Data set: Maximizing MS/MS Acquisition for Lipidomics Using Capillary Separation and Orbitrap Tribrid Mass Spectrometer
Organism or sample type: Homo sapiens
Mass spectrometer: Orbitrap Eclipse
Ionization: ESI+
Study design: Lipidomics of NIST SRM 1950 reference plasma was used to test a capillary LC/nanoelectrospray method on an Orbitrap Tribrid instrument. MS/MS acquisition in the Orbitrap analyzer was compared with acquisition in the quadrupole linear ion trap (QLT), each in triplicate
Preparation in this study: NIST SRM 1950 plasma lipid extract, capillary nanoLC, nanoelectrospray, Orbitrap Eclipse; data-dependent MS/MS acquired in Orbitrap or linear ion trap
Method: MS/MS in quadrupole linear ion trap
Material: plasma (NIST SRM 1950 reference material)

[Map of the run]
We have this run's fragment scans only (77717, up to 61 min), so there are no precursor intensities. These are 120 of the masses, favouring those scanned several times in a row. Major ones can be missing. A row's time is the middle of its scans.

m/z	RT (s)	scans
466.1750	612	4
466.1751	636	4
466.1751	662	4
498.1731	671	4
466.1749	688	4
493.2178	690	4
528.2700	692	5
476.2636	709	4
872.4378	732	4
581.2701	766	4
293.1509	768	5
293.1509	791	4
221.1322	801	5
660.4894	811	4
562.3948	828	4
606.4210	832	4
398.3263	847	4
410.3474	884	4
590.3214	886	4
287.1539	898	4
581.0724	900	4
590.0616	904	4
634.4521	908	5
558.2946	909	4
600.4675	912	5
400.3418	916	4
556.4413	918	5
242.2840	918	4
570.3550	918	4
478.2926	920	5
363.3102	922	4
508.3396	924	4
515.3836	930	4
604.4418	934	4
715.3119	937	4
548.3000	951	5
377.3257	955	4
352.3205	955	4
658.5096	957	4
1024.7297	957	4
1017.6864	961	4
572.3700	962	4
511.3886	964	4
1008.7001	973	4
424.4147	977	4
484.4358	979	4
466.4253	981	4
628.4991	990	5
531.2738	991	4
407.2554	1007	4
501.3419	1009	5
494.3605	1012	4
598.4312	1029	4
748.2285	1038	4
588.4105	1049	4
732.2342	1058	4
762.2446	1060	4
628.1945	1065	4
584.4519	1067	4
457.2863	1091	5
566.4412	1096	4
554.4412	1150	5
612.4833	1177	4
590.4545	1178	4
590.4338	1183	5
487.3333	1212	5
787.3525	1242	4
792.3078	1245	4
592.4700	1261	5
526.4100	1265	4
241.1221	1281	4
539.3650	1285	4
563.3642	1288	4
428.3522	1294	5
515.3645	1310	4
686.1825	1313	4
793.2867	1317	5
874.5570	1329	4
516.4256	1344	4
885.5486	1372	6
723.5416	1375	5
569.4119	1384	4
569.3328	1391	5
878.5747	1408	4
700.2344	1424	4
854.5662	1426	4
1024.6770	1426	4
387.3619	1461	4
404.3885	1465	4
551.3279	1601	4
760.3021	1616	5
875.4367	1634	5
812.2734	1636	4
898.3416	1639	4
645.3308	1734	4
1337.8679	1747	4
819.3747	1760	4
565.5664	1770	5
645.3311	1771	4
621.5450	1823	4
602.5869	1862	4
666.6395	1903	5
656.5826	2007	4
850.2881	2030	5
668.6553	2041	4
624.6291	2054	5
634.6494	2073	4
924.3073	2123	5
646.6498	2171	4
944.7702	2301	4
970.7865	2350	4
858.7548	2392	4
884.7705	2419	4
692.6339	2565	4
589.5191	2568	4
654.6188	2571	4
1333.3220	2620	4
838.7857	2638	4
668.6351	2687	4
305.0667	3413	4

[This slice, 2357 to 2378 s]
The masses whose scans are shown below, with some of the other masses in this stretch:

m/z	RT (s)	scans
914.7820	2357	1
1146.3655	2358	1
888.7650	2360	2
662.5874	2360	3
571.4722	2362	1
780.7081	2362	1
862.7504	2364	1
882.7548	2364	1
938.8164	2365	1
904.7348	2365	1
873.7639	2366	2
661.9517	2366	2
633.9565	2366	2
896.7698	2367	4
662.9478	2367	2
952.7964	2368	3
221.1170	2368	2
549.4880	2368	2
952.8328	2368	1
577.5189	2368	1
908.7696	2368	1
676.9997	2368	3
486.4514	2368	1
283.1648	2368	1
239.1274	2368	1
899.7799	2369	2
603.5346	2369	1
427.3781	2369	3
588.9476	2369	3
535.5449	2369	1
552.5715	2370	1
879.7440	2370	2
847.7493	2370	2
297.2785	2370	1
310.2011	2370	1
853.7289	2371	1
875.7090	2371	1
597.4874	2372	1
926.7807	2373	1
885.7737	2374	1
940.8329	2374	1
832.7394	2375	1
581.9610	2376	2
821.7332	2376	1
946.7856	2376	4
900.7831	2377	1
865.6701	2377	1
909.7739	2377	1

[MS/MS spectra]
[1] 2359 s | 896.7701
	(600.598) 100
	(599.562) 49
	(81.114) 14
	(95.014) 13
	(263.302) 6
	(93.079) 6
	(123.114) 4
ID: Ion formula probably C57H102NO6+.

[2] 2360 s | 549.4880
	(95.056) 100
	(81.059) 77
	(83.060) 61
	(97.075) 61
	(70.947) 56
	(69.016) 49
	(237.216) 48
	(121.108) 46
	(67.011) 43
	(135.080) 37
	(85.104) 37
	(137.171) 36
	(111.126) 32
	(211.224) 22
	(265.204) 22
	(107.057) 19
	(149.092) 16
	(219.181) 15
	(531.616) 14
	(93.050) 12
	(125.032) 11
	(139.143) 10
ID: No annotation.

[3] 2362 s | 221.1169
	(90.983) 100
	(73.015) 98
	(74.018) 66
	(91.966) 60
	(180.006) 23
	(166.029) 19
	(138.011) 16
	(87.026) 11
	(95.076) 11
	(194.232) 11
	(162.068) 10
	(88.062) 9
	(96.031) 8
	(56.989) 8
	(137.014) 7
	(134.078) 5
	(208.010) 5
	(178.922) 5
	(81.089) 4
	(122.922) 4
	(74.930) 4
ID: Ion formula probably C13H17O3+. Possibly formed in the source. Some main peaks are unassigned, so the spectrum may be mixed.

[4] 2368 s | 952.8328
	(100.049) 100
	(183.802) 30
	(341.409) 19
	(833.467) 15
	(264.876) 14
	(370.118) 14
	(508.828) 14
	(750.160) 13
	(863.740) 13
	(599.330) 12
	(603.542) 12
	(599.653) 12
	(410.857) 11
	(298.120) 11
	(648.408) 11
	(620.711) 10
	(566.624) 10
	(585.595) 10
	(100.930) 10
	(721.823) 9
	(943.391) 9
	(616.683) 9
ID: Ion formula probably C61H110NO6+. Some main peaks are unassigned, so the spectrum may be mixed.

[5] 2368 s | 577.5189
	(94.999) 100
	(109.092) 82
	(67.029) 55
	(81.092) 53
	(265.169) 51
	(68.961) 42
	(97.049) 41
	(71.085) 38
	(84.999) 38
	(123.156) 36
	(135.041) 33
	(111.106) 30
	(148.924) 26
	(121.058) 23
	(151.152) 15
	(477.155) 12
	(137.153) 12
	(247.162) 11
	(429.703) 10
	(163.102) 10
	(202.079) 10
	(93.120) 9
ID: No confident match or formula.

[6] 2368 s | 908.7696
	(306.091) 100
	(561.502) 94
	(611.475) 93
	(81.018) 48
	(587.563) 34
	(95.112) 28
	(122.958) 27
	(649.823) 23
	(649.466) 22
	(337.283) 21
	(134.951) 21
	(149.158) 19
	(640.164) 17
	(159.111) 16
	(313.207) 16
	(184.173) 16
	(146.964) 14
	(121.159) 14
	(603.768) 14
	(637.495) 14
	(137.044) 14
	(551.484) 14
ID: The ion is C58H102NO6+.

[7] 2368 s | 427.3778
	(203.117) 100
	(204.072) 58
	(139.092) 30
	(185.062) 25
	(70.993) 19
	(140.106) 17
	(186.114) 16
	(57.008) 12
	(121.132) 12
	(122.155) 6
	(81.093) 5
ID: Ion formula probably C26H51O4+. A better scan would help confirm this. Some main peaks are unassigned, so the spectrum may be mixed.

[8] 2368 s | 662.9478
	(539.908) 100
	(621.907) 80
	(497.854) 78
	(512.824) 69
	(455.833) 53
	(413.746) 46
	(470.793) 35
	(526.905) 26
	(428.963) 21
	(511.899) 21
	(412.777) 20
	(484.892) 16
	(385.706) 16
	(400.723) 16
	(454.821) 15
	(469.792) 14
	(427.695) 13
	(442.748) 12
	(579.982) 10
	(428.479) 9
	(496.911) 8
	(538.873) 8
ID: Reads as inorganic or metal-containing ion.

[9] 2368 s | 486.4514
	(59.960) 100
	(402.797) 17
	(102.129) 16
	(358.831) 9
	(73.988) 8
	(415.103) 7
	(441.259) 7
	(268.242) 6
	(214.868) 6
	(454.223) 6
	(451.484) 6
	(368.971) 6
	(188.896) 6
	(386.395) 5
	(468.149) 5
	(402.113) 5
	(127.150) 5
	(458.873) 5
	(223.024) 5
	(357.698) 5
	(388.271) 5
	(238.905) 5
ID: Ion formula probably C29H60NO4+. Some main peaks are unassigned, so the spectrum may be mixed.

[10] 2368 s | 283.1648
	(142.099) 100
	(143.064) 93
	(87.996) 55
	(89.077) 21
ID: Ion formula probably C14H23N2O4+. A better scan would help confirm this. Some main peaks are unassigned, so the spectrum may be mixed.

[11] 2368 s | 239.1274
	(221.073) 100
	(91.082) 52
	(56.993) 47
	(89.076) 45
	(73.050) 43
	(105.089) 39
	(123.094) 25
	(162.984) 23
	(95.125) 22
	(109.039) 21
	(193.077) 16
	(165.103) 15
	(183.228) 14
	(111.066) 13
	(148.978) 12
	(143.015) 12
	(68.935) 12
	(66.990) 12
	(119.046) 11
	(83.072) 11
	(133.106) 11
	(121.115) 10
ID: No annotation.

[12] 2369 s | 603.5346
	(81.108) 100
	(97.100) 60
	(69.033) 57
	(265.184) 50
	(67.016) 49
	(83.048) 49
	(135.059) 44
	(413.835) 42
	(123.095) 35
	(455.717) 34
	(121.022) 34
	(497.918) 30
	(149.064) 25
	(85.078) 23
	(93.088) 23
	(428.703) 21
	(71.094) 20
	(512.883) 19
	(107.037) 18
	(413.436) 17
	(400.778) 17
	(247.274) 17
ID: Ion formula probably C39H71O4+.

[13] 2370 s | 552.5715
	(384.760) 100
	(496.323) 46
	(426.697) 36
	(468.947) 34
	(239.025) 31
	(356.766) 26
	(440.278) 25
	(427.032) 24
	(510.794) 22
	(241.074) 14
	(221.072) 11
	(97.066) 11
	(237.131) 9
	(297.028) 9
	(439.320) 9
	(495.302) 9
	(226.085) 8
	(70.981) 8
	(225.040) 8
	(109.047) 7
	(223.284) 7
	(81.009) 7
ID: Ion formula probably C36H74NO2+. Some main peaks are unassigned, so the spectrum may be mixed.

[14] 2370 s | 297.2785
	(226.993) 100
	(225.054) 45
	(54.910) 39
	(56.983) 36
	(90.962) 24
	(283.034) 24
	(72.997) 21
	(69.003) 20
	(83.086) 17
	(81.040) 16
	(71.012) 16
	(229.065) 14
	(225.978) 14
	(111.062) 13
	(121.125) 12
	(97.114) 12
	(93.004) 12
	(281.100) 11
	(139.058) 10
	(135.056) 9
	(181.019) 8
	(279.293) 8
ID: Not annotated.

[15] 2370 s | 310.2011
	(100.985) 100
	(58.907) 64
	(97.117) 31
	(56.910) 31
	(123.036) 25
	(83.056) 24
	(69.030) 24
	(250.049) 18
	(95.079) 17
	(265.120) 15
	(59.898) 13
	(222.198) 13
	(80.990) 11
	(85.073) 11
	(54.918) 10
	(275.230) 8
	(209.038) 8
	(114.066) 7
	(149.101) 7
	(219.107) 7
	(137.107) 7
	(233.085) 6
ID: Ion formula probably C17H28NO4+. Some main peaks are unassigned, so the spectrum may be mixed.

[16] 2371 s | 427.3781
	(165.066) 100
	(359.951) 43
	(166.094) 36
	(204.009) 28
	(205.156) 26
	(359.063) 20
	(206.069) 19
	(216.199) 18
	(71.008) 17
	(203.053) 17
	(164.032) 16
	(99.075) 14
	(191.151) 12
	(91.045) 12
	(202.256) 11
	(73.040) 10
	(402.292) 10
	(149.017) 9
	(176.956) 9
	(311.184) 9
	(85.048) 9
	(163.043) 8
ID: The ion is C26H51O4+. A better scan would help confirm this. Some main peaks are unassigned, so the spectrum may be mixed.

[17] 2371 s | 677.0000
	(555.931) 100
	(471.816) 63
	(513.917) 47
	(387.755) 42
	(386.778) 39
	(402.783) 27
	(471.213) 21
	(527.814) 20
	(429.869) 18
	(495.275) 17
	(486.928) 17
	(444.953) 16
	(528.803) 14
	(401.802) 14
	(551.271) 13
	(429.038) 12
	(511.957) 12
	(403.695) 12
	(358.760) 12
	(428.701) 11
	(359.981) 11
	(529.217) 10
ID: Reads as inorganic or metal-containing ion.

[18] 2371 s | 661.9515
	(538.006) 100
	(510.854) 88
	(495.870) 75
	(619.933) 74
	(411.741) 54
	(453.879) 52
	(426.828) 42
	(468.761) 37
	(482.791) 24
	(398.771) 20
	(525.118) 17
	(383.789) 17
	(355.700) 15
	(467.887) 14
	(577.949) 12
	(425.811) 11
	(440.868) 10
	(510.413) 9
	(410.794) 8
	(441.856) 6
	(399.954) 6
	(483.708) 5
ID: Reads as inorganic or metal-containing ion.

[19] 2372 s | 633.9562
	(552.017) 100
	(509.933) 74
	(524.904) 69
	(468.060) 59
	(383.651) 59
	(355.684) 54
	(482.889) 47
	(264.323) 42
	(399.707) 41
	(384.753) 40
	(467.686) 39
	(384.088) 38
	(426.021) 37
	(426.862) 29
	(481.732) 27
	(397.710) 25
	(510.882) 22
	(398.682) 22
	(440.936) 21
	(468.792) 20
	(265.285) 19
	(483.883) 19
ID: Reads as inorganic or metal-containing ion.

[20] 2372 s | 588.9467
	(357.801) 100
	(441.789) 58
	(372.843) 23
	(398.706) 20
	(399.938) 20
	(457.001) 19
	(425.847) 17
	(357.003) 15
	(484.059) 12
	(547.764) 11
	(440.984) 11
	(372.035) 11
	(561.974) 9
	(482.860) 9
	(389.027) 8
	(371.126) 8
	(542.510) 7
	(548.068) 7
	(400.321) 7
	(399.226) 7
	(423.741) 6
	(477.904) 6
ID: Reads as inorganic or metal-containing ion.

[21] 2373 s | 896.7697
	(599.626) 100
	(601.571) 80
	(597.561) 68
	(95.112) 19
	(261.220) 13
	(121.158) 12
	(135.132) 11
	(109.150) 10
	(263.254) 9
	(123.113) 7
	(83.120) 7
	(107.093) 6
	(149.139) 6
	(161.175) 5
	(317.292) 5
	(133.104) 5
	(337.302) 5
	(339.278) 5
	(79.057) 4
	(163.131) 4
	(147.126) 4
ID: Ion formula probably C57H102NO6+. Likely class: Glycerolipids.
Assigned peaks:
m/z 261.220 C18H29O+
m/z 597.561 C41H73O2+
m/z 601.571 C44H73+

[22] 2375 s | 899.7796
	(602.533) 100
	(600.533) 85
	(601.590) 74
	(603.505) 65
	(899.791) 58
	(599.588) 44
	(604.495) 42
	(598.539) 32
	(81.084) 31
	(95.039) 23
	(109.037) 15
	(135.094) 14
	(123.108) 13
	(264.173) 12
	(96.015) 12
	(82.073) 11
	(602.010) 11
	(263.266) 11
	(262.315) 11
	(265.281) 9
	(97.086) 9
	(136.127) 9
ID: Ion formula probably C56H103N2O6+. Another ion of the same compound would help confirm this.
Assigned peaks:
m/z 264.173 C19H22N+
m/z 598.539 C36H72NO5+
m/z 600.533 C39H70NO3+
m/z 601.590 C41H77O2+
m/z 602.533 C35H72NO6+

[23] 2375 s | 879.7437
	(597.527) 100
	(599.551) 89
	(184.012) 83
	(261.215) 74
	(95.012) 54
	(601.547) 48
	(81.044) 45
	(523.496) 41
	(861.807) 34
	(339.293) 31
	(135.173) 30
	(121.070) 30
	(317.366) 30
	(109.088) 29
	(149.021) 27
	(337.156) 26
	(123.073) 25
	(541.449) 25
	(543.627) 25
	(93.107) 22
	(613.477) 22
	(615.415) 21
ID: Ion formula probably C57H99O6+. A better scan would help confirm this.

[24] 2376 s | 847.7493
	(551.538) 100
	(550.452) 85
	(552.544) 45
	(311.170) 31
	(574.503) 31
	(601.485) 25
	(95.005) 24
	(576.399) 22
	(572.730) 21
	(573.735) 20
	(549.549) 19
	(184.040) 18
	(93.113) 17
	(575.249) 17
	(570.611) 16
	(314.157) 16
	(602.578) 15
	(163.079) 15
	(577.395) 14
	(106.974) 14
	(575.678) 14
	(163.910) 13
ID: Ion formula probably C52H99N2O6+. Another ion of the same compound would help confirm this.

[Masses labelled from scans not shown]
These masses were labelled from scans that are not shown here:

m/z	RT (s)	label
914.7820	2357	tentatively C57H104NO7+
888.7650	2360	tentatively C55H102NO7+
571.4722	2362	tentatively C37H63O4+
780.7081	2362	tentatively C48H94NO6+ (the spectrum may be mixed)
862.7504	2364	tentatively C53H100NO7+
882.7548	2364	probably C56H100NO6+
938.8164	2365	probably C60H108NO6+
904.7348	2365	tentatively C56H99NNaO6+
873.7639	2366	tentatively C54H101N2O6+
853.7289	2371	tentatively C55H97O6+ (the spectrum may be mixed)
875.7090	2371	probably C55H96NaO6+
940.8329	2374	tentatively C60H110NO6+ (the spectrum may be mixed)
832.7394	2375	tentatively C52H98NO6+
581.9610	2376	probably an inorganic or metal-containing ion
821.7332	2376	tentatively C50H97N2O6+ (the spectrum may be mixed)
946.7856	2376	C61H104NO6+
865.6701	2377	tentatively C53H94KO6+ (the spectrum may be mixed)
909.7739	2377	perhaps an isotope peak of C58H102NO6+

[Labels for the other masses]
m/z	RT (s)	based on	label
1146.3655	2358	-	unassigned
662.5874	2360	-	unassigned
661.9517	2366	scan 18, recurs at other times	probably an inorganic or metal-containing ion (perhaps background, or a peak's tail)
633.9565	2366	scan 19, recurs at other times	probably an inorganic or metal-containing ion (perhaps background, or a peak's tail)
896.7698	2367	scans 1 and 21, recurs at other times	tentatively C57H102NO6+ (perhaps background, or a peak's tail)
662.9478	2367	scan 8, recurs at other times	probably an inorganic or metal-containing ion (perhaps background, or a peak's tail)
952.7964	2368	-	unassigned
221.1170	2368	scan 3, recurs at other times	tentatively C13H17O3+ (the spectrum may be mixed) (perhaps background, or a peak's tail)
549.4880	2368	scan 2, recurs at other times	unassigned (perhaps background, or a peak's tail)
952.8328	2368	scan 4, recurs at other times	tentatively C61H110NO6+ (the spectrum may be mixed) (perhaps background, or a peak's tail)
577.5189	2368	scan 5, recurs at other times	unassigned (perhaps background, or a peak's tail)
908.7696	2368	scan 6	probably C58H102NO6+
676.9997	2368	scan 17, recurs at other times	probably an inorganic or metal-containing ion (perhaps background, or a peak's tail)
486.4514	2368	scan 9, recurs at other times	tentatively C29H60NO4+ (the spectrum may be mixed) (perhaps background, or a peak's tail)
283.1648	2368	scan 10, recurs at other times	tentatively C14H23N2O4+ (the spectrum may be mixed) (perhaps background, or a peak's tail)
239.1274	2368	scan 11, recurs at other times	unassigned (perhaps background, or a peak's tail)
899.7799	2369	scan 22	tentatively C56H103N2O6+
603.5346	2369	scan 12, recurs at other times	tentatively C39H71O4+ (perhaps background, or a peak's tail)
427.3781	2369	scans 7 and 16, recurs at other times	tentatively C26H51O4+ (the spectrum may be mixed) (perhaps background, or a peak's tail)
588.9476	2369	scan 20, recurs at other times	probably an inorganic or metal-containing ion (perhaps background, or a peak's tail)
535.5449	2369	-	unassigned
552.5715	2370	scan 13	tentatively C36H74NO2+ (the spectrum may be mixed)
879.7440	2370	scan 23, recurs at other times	tentatively C57H99O6+ (perhaps background, or a peak's tail)
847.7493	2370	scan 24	tentatively C52H99N2O6+
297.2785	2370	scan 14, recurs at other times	unassigned (perhaps background, or a peak's tail)
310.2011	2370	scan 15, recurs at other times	tentatively C17H28NO4+ (the spectrum may be mixed) (perhaps background, or a peak's tail)
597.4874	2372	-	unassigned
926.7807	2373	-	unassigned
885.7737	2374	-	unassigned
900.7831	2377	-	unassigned